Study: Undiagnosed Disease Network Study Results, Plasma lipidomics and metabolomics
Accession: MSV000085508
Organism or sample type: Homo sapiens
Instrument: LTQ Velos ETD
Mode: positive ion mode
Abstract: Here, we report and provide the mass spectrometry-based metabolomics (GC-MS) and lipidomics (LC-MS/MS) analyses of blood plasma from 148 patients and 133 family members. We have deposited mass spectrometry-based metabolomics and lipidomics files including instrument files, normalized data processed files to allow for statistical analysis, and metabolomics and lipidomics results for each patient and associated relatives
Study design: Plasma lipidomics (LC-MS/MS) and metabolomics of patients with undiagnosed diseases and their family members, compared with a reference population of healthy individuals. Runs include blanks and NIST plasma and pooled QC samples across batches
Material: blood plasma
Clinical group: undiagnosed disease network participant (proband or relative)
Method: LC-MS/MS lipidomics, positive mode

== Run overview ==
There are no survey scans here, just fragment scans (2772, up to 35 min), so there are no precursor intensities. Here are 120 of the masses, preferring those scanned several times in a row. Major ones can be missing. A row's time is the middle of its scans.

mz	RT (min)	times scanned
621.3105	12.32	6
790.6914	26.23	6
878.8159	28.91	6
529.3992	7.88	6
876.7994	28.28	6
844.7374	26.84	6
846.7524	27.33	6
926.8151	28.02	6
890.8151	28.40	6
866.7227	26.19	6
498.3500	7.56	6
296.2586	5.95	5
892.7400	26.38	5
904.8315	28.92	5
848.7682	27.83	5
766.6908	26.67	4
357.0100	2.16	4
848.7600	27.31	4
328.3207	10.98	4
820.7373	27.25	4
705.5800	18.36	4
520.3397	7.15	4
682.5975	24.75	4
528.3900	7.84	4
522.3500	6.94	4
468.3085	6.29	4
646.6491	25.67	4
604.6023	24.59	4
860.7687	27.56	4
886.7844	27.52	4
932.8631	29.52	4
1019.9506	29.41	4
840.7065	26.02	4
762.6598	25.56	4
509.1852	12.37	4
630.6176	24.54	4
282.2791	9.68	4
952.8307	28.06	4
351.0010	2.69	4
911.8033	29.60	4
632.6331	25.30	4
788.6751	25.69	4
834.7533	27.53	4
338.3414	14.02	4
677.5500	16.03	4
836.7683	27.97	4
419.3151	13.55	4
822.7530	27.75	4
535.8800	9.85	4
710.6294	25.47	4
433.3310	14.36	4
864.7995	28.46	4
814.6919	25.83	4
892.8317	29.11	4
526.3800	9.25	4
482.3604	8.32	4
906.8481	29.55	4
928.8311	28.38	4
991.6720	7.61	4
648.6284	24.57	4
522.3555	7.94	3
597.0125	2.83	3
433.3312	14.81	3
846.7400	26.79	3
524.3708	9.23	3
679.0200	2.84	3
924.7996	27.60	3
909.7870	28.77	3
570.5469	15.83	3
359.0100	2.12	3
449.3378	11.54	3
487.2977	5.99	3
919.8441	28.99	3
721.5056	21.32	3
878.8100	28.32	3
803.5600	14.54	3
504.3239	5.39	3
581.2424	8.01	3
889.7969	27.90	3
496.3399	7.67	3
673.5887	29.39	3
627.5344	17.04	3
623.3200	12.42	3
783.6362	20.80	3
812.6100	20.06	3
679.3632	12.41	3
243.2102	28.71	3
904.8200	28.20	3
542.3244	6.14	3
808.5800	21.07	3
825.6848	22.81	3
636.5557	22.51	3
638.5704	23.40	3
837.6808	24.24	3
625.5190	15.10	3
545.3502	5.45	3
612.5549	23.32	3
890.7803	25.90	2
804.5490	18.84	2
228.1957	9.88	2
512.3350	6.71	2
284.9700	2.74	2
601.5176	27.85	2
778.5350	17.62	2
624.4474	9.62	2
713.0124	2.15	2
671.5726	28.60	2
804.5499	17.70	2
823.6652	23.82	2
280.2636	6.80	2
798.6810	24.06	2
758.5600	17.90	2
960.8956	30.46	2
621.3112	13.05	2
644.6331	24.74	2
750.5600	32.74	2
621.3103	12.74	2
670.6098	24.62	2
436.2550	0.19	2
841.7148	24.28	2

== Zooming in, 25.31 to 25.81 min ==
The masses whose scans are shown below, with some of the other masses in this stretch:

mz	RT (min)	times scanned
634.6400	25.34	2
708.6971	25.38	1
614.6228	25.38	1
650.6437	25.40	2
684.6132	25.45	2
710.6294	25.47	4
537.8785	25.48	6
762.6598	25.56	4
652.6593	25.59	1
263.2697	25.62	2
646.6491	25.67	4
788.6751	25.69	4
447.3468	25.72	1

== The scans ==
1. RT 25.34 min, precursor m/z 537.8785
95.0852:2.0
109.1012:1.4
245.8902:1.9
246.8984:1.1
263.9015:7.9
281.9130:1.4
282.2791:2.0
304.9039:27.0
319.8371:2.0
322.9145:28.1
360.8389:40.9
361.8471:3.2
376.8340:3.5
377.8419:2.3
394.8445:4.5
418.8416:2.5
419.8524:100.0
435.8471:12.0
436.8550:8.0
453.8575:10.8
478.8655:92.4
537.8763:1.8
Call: Likely inorganic or metal-containing ion. Estimated probability 0.80.

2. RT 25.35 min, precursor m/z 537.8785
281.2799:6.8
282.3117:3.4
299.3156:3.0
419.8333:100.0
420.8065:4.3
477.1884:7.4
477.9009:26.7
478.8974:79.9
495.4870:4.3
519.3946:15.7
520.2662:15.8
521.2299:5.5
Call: Likely inorganic or metal-containing ion. Estimated probability 0.80.

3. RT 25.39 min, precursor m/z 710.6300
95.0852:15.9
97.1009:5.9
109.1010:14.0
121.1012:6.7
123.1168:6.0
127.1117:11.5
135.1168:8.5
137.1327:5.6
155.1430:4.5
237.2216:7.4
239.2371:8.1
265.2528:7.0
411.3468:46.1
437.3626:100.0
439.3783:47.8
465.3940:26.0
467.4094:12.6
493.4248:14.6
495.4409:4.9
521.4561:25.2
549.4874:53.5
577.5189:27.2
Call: Lipid: TG 40:1 (C43H80O6, [M+NH4]+). Only the total of carbons and double bonds is known.
Assigned peaks: 577.5189 = C37H69O4+; 549.4874 = C35H65O4+; 521.4561 = C33H61O4+; 495.4409 = C31H59O4+; 493.4248 = C31H57O4+; 467.4094 = C29H55O4+; 465.3940 = C29H53O4+; 439.3783 = C27H51O4+; 437.3626 = C27H49O4+; 411.3468 = C25H47O4+; 265.2528 = C18H33O+; 239.2371 = C16H31O+; 237.2216 = C16H29O+; 155.1430 = C10H19O+; 137.1327 = C10H17+; 135.1168 = C10H15+; 127.1117 = C8H15O+; 123.1168 = C9H15+; 121.1012 = C9H13+; 109.1010 = C8H13+; 97.1009 = C7H13+; 95.0852 = C7H11+

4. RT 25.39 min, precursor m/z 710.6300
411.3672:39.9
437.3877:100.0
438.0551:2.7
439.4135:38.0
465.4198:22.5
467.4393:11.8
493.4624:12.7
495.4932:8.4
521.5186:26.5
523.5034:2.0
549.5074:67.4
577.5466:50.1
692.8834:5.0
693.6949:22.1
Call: Best ion formula, uncertain: C43H84NO6+. A better scan would help confirm this. Estimated probability 0.77.
Assigned peaks: 493.4624 = C32H61O3+; 439.4135 = C28H55O3+

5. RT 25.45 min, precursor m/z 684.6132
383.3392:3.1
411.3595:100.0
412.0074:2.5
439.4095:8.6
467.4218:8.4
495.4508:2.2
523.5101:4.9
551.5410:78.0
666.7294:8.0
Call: Best ion formula, uncertain: C41H82NO6+.

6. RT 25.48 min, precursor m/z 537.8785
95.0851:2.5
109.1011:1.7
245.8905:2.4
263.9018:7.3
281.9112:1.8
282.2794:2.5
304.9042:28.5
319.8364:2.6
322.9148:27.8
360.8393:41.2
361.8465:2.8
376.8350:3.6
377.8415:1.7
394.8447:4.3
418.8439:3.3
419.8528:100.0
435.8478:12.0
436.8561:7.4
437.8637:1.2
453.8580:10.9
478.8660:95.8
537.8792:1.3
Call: Likely inorganic or metal-containing ion. Estimated probability 0.80.

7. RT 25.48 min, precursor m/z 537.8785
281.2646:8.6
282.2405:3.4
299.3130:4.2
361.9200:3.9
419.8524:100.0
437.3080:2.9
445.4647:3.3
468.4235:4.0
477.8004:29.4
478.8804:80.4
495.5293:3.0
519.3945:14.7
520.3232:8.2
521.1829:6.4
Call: Likely inorganic or metal-containing ion. A better scan would help confirm this. Estimated probability 0.78.

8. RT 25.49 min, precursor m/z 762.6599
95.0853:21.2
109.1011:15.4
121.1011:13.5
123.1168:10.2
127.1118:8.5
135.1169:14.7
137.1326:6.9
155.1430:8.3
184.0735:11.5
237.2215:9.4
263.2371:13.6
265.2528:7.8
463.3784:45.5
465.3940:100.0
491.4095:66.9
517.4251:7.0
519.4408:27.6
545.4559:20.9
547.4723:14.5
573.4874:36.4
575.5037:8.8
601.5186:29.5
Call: [M+NH4]+ of TG 44:3, C47H84O6 (rule-based lipid annotation).
Assigned peaks: 601.5186 = C39H69O4+; 575.5037 = C37H67O4+; 573.4874 = C37H65O4+; 547.4723 = C35H63O4+; 545.4559 = C35H61O4+; 519.4408 = C33H59O4+; 517.4251 = C33H57O4+; 491.4095 = C31H55O4+; 465.3940 = C29H53O4+; 463.3784 = C29H51O4+; 265.2528 = C18H33O+; 263.2371 = C18H31O+; 237.2215 = C16H29O+; 155.1430 = C10H19O+; 137.1326 = C10H17+; 135.1169 = C10H15+; 127.1118 = C8H15O+; 123.1168 = C9H15+; 121.1011 = C9H13+; 109.1011 = C8H13+; 95.0853 = C7H11+

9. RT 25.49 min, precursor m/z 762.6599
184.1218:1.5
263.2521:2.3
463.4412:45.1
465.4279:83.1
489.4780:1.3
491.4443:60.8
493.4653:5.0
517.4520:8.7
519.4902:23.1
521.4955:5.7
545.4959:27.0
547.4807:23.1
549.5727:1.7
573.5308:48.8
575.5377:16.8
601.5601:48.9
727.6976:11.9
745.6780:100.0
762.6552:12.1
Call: Best ion formula, uncertain: C47H88NO6+.

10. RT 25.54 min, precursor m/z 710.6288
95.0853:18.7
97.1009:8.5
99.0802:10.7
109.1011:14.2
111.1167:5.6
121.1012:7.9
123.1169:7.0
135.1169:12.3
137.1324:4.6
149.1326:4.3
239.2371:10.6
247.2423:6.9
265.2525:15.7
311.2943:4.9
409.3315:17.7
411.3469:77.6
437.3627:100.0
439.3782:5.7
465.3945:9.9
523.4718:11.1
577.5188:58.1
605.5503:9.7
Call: Level 3: TG 40:1 | C43H80O6 | [M+NH4]+. Sum composition; the individual chains are not resolved.
Assigned peaks: 605.5503 = C39H73O4+; 577.5188 = C37H69O4+; 523.4718 = C33H63O4+; 465.3945 = C29H53O4+; 439.3782 = C27H51O4+; 437.3627 = C27H49O4+; 411.3469 = C25H47O4+; 409.3315 = C25H45O4+; 311.2943 = C20H39O2+; 265.2525 = C18H33O+; 247.2423 = C18H31+; 239.2371 = C16H31O+; 149.1326 = C11H17+; 137.1324 = C10H17+; 135.1169 = C10H15+; 123.1169 = C9H15+; 121.1012 = C9H13+; 111.1167 = C8H15+; 109.1011 = C8H13+; 99.0802 = C6H11O+; 97.1009 = C7H13+; 95.0853 = C7H11+

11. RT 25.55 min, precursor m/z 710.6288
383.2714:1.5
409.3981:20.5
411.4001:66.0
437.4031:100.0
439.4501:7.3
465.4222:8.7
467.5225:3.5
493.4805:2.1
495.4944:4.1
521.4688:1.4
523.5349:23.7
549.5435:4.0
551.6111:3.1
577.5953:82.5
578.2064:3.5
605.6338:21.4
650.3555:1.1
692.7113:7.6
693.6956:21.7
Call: Composition C43H84NO6+; not identified further. A better scan would help confirm this.

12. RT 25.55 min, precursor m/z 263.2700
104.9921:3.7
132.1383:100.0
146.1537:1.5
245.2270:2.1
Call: Best ion formula, uncertain: C14H35N2O2+. Estimated probability 0.74.
Assigned peaks: 132.1383 = C7H18NO+

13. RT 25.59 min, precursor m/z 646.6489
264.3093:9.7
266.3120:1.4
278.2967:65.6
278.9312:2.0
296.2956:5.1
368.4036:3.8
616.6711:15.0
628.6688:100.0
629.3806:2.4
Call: Best ion formula, uncertain: C43H84NO2+. A better scan would help confirm this. Much of the strong signal is not assigned to this ion.

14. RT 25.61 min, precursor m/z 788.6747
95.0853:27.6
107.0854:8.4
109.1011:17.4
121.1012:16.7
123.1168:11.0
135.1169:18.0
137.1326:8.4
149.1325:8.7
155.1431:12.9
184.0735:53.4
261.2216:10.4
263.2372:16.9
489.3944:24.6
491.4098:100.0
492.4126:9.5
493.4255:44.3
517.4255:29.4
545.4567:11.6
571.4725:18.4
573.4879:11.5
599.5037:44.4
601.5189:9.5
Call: Lipid: TG 46:4 (C49H86O6, [M+NH4]+).
Assigned peaks: 601.5189 = C39H69O4+; 599.5037 = C39H67O4+; 573.4879 = C37H65O4+; 571.4725 = C37H63O4+; 545.4567 = C35H61O4+; 517.4255 = C33H57O4+; 493.4255 = C31H57O4+; 491.4098 = C31H55O4+; 489.3944 = C31H53O4+; 263.2372 = C18H31O+; 261.2216 = C18H29O+; 155.1431 = C10H19O+; 149.1325 = C11H17+; 137.1326 = C10H17+; 135.1169 = C10H15+; 123.1168 = C9H15+; 121.1012 = C9H13+; 109.1011 = C8H13+; 107.0854 = C8H11+; 95.0853 = C7H11+

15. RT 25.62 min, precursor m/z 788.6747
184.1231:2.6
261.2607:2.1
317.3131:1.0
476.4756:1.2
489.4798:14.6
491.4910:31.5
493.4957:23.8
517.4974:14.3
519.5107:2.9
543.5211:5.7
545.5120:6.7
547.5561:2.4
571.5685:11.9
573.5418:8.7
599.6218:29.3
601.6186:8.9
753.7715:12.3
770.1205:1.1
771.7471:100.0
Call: Best ion formula, uncertain: C49H90NO6+.

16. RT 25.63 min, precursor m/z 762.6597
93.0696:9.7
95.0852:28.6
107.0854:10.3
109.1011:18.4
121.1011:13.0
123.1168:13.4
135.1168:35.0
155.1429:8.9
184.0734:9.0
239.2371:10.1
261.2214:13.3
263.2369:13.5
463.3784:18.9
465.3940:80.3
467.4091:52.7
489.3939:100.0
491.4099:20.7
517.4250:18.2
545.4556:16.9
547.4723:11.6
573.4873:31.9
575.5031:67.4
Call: [M+NH4]+ of TG 44:3, C47H84O6 (rule-based lipid annotation).
Assigned peaks: 575.5031 = C37H67O4+; 573.4873 = C37H65O4+; 547.4723 = C35H63O4+; 545.4556 = C35H61O4+; 517.4250 = C33H57O4+; 491.4099 = C31H55O4+; 489.3939 = C31H53O4+; 467.4091 = C29H55O4+; 465.3940 = C29H53O4+; 463.3784 = C29H51O4+; 263.2369 = C18H31O+; 261.2214 = C18H29O+; 239.2371 = C16H31O+; 155.1429 = C10H19O+; 135.1168 = C10H15+; 123.1168 = C9H15+; 121.1011 = C9H13+; 109.1011 = C8H13+; 107.0854 = C8H11+; 95.0852 = C7H11+; 93.0696 = C7H9+

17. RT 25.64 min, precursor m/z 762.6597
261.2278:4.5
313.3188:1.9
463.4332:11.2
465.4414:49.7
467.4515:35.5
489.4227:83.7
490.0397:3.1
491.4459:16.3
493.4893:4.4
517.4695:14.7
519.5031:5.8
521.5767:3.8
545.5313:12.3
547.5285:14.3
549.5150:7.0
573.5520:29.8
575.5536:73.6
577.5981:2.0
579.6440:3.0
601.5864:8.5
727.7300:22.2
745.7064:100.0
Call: Best ion formula, uncertain: C47H88NO6+.

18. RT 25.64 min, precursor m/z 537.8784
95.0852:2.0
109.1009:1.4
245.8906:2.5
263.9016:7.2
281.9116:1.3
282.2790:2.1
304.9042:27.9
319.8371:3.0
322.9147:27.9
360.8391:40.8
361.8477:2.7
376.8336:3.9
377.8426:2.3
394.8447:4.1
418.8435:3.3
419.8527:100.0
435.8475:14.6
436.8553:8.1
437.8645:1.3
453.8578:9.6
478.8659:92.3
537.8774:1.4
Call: Likely inorganic or metal-containing ion. Estimated probability 0.80.

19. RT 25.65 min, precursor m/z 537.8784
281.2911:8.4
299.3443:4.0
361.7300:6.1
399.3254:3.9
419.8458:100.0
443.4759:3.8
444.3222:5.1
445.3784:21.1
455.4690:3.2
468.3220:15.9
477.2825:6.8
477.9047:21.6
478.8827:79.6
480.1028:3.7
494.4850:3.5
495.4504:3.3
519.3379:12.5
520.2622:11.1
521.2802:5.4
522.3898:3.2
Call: Likely inorganic or metal-containing ion. A better scan would help confirm this. Estimated probability 0.78.

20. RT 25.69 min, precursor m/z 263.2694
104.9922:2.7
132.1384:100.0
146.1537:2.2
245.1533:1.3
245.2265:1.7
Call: Best ion formula, uncertain: C14H35N2O2+. Estimated probability 0.74.
Assigned peaks: 132.1384 = C7H18NO+

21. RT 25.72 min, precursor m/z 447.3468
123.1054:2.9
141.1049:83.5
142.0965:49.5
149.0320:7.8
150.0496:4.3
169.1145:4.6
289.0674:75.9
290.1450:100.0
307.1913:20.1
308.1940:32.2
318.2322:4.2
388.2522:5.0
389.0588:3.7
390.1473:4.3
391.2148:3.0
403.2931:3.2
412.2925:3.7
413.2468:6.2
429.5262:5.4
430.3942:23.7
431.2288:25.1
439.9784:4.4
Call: Best ion formula, uncertain: C28H47O4+. Much of the strong signal is not assigned to this ion.

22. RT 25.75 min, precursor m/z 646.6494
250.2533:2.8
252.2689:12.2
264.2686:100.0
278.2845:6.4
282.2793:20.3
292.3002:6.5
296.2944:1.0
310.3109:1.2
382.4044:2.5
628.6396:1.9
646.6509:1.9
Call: Lipid: Cer 18:1;O2/25:0 (C43H85NO3, [M+H-H2O]+).
Assigned peaks: 646.6509 = precursor; 292.3002 = C20H38N+; 282.2793 = C18H36NO+; 278.2845 = C19H36N+; 264.2686 = C18H34N+; 252.2689 = C17H34N+

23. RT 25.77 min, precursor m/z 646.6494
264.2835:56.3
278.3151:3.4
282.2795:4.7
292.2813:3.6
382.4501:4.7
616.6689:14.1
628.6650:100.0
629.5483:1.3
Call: Best ion formula, uncertain: C43H84NO2+. A better scan would help confirm this. Much of the strong signal is not assigned to this ion.

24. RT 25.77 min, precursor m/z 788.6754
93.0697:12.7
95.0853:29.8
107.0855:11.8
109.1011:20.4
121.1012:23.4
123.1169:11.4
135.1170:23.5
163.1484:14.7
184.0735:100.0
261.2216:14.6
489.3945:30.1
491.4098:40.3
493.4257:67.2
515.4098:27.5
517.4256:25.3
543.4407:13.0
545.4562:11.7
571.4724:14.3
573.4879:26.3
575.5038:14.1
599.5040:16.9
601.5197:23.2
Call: triacylglycerol; TG 46:4; C49H86O6; [M+NH4]+.
Assigned peaks: 601.5197 = C39H69O4+; 599.5040 = C39H67O4+; 575.5038 = C37H67O4+; 573.4879 = C37H65O4+; 571.4724 = C37H63O4+; 545.4562 = C35H61O4+; 543.4407 = C35H59O4+; 517.4256 = C33H57O4+; 515.4098 = C33H55O4+; 493.4257 = C31H57O4+; 491.4098 = C31H55O4+; 489.3945 = C31H53O4+; 261.2216 = C18H29O+; 163.1484 = C12H19+; 135.1170 = C10H15+; 123.1169 = C9H15+; 121.1012 = C9H13+; 109.1011 = C8H13+; 107.0855 = C8H11+; 95.0853 = C7H11+; 93.0697 = C7H9+

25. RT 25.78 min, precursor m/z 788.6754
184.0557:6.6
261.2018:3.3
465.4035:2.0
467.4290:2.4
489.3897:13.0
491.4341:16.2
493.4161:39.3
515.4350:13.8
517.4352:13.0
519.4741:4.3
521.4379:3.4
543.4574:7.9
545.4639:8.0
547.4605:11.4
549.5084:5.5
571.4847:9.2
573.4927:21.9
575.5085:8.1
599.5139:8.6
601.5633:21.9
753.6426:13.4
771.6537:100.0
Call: Best ion formula, uncertain: C49H90NO6+.

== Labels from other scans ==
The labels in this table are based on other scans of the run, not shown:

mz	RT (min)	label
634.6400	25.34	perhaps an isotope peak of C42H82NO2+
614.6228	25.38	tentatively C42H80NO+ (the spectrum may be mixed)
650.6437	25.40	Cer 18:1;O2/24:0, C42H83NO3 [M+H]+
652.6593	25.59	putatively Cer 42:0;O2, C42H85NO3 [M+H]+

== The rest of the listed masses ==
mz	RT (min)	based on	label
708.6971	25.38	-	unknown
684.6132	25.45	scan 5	tentatively C41H82NO6+
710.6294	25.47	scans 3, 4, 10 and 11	TG 40:1, C43H80O6 [M+NH4]+
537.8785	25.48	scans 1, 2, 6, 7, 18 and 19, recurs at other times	probably an inorganic or metal-containing ion (perhaps background, or a peak's tail)
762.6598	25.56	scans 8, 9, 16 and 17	TG 44:3, C47H84O6 [M+NH4]+
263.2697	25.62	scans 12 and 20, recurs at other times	tentatively C14H35N2O2+ (perhaps background, or a peak's tail)
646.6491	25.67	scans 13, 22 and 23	Cer 18:1;O2/25:0, C43H85NO3 [M+H-H2O]+
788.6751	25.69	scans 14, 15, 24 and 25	TG 46:4, C49H86O6 [M+NH4]+
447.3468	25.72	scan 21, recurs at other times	tentatively C28H47O4+ (the spectrum may be mixed) (perhaps background, or a peak's tail)